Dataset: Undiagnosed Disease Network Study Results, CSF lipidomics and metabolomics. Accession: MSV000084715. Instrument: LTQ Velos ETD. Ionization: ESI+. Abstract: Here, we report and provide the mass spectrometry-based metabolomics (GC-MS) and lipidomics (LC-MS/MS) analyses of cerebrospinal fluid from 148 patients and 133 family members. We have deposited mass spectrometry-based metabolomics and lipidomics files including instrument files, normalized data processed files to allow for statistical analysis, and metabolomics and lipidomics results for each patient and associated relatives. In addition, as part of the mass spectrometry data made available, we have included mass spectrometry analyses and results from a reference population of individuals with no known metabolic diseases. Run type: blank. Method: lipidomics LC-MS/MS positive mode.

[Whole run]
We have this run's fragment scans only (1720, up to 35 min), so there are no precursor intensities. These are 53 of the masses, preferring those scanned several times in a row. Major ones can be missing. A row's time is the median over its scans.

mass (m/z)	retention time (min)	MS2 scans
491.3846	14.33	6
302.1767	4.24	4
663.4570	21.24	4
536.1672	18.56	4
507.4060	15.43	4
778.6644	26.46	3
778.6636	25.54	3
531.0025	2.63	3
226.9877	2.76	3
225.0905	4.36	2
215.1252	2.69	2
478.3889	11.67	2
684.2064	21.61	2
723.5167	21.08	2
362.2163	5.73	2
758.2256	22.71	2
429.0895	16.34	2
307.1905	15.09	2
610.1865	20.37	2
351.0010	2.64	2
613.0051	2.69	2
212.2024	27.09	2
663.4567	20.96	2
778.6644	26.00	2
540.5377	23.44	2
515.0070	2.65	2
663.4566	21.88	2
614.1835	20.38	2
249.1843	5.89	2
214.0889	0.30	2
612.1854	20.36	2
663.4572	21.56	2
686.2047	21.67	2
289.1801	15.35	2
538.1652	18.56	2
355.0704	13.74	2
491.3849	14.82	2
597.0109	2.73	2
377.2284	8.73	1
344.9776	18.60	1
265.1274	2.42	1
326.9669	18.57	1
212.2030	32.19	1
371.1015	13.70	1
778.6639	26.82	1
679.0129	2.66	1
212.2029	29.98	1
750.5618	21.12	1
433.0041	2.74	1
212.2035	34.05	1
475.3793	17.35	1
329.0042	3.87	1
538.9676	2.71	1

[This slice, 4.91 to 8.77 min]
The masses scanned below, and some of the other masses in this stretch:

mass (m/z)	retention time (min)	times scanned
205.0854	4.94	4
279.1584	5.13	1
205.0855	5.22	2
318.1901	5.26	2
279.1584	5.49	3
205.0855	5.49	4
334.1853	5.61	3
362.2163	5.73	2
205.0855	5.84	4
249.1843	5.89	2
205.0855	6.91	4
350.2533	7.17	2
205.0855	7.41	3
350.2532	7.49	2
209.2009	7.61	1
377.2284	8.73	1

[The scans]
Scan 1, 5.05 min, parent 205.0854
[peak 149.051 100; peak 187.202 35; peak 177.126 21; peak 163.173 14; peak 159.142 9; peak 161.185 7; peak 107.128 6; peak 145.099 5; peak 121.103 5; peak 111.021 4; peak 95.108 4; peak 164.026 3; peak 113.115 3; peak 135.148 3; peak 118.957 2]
Tentative composition C12H13O3+. A better scan would help confirm this. Much of the strong signal is not assigned to this ion.

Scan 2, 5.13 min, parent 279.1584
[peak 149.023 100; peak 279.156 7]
Ion C16H23O4+, likely [M+H]+ of C16H22O4; structure open. Likely class: Benzene and substituted derivatives.
Candidates for C16H22O4 [M+H]+, with the chance of each:
  Dibutyl phthalate, CCCCOC(=O)c1ccccc1C(=O)OCCCC 0.26
  Diisobutyl phthalate, CC(C)COC(=O)c1ccccc1C(=O)OCC(C)C 0.04
  Octyl hydrogen phthalate, CCCCCCCCOC(=O)c1ccccc1C(=O)O 0.04
  not listed 0.66
Peaks:
  149.023 C8H5O3+
  279.156 C16H23O4+ (precursor)

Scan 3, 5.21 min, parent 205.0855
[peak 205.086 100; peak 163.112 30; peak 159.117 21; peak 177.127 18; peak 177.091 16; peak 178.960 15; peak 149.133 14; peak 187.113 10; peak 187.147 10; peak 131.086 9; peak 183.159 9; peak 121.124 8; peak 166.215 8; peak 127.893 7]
Tentative composition C12H13O3+. A better scan would help confirm this.

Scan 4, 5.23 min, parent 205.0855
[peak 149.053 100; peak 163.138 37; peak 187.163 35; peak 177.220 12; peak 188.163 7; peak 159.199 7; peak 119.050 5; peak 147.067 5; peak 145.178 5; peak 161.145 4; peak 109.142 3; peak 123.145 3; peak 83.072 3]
Tentative composition C12H13O3+. A better scan would help confirm this. Much of the strong signal is not assigned to this ion.

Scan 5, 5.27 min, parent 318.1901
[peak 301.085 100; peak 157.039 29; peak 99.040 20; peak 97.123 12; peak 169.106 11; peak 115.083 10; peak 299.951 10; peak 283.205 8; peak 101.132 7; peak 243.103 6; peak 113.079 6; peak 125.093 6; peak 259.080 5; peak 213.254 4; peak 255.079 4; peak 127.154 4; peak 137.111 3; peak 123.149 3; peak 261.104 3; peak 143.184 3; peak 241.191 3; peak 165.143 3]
The ion is C15H28NO6+. A better scan would help confirm this. Much of the strong signal is not assigned to this ion.

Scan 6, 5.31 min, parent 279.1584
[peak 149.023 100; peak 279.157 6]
Ion C16H23O4+, likely [M+H]+ of C16H22O4; structure open.
Candidates for C16H22O4 [M+H]+, with the chance of each:
  Diisobutyl phthalate, CC(C)COC(=O)c1ccccc1C(=O)OCC(C)C 0.26
  Dibutyl phthalate, CCCCOC(=O)c1ccccc1C(=O)OCCCC 0.05
  Octyl hydrogen phthalate, CCCCCCCCOC(=O)c1ccccc1C(=O)O 0.05
  not listed 0.64
Peaks:
  149.023 C8H5O3+
  279.157 C16H23O4+ (precursor)

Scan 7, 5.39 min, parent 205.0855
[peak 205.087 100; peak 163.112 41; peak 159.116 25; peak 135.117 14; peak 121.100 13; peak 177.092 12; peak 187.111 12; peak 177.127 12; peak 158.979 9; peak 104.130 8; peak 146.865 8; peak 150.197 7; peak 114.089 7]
Tentative composition C12H13O3+. A better scan would help confirm this.

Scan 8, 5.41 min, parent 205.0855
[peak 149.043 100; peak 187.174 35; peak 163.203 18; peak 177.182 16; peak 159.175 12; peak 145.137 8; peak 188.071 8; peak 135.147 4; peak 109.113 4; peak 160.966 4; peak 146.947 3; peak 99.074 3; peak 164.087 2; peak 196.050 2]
Tentative composition C12H13O3+. A better scan would help confirm this. Much of the strong signal is not assigned to this ion.

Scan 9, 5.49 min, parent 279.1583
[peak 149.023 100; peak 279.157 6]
Ion C16H23O4+, likely [M+H]+ of C16H22O4; structure open.
Candidates for C16H22O4 [M+H]+, with the chance of each:
  Dibutyl phthalate, CCCCOC(=O)c1ccccc1C(=O)OCCCC 0.26
  Diisobutyl phthalate, CC(C)COC(=O)c1ccccc1C(=O)OCC(C)C 0.05
  Octyl hydrogen phthalate, CCCCCCCCOC(=O)c1ccccc1C(=O)O 0.05
  not listed 0.64
Peaks:
  149.023 C8H5O3+
  279.157 C16H23O4+ (precursor)

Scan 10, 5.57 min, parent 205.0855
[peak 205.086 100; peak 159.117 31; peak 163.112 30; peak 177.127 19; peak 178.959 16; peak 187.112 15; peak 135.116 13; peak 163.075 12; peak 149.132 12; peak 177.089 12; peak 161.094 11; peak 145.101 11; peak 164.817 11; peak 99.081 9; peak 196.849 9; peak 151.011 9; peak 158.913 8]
Tentative composition C12H13O3+. A better scan would help confirm this.

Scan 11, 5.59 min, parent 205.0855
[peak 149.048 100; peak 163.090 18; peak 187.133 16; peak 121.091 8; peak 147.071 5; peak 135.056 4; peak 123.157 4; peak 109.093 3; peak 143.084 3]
Tentative composition C12H13O3+. A better scan would help confirm this. Much of the strong signal is not assigned to this ion.

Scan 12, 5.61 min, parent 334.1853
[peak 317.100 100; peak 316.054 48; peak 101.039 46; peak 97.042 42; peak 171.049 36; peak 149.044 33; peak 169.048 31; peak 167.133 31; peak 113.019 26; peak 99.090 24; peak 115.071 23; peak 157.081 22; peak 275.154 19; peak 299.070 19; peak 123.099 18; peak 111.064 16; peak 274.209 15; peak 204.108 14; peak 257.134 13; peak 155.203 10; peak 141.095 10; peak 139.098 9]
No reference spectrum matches. No confident formula. By mass alone: 101.039 C8H5+.

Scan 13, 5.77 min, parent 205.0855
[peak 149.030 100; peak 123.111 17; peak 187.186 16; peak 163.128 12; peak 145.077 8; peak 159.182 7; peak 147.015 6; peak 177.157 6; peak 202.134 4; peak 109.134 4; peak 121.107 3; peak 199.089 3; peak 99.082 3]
Tentative composition C12H13O3+. A better scan would help confirm this. Much of the strong signal is not assigned to this ion.

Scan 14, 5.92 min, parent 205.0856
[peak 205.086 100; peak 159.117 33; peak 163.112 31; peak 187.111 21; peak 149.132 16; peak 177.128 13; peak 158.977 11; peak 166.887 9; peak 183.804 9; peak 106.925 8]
Tentative composition C12H13O3+. A better scan would help confirm this.

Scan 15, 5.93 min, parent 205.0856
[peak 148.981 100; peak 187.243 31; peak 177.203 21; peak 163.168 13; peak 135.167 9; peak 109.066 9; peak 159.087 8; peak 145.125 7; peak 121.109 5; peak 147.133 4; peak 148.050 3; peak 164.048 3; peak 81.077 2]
Tentative composition C12H13O3+. A better scan would help confirm this. Much of the strong signal is not assigned to this ion.

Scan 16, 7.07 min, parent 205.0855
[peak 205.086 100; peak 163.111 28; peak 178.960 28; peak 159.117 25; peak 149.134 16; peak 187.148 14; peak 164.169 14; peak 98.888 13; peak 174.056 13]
Tentative composition C12H13O3+. A better scan would help confirm this.

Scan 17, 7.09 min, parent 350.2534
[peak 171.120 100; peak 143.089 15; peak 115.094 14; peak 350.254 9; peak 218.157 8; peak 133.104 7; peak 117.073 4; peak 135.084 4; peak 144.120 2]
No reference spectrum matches. Formula candidates: C21H36NOS+, score 0.49.

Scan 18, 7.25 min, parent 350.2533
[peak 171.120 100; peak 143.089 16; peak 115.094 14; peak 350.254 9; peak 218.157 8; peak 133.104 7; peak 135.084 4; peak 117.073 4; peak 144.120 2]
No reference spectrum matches. Formula candidates: C21H36NOS+, score 0.50.

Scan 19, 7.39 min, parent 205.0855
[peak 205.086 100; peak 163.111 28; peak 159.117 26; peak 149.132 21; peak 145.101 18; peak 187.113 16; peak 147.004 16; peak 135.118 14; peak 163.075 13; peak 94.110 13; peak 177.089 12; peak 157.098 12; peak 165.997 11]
The ion is C12H13O3+. A better scan would help confirm this.

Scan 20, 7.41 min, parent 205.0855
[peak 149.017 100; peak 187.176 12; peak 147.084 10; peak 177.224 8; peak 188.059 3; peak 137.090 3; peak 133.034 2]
Tentative composition C12H13O3+. A better scan would help confirm this. Much of the strong signal is not assigned to this ion.

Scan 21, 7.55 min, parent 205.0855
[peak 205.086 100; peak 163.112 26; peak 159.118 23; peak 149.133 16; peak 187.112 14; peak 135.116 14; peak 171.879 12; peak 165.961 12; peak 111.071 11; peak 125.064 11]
Tentative composition C12H13O3+. A better scan would help confirm this.

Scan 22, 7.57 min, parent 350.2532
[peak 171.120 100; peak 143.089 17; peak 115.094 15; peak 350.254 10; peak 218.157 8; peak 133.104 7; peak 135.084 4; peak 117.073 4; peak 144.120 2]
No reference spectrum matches. Formula candidates: C21H36NOS+, score 0.50.

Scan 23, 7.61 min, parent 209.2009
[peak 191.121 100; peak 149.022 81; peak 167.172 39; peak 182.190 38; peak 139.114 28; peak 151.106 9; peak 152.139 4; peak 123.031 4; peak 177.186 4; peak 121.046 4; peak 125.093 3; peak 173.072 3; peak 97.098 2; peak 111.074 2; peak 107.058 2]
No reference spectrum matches. No confident formula. Precursor loses HCN to 182.190.

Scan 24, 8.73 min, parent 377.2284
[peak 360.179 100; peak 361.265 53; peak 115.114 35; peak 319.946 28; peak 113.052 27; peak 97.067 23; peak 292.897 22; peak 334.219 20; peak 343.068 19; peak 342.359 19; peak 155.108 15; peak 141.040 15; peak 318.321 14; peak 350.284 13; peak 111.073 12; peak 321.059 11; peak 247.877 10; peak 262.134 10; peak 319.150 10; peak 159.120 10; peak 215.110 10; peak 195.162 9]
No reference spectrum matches. No confident formula.

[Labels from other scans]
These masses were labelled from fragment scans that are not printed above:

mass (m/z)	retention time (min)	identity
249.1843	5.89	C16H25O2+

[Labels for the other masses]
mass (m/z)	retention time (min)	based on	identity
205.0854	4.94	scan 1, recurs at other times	tentatively C12H13O3+ (the spectrum may be mixed) (perhaps background, or a peak's tail)
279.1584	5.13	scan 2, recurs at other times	probably C16H22O4 [M+H]+ (perhaps background, or a peak's tail)
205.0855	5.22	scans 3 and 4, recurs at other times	tentatively C12H13O3+ (perhaps background, or a peak's tail)
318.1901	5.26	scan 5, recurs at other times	probably C15H28NO6+ (the spectrum may be mixed) (perhaps background, or a peak's tail)
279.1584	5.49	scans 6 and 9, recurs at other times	probably C16H22O4 [M+H]+ (perhaps background, or a peak's tail)
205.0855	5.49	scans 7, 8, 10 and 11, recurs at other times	tentatively C12H13O3+ (perhaps background, or a peak's tail)
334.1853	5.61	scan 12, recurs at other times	unassigned (perhaps background, or a peak's tail)
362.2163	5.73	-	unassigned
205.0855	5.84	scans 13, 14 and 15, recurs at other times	tentatively C12H13O3+ (the spectrum may be mixed) (perhaps background, or a peak's tail)
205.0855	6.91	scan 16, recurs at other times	tentatively C12H13O3+ (perhaps background, or a peak's tail)
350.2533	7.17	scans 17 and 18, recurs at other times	unassigned (perhaps background, or a peak's tail)
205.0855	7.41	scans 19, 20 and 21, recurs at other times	probably C12H13O3+ (perhaps background, or a peak's tail)
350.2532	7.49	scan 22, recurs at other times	unassigned (perhaps background, or a peak's tail)
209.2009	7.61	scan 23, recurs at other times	unassigned (perhaps background, or a peak's tail)
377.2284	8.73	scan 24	unassigned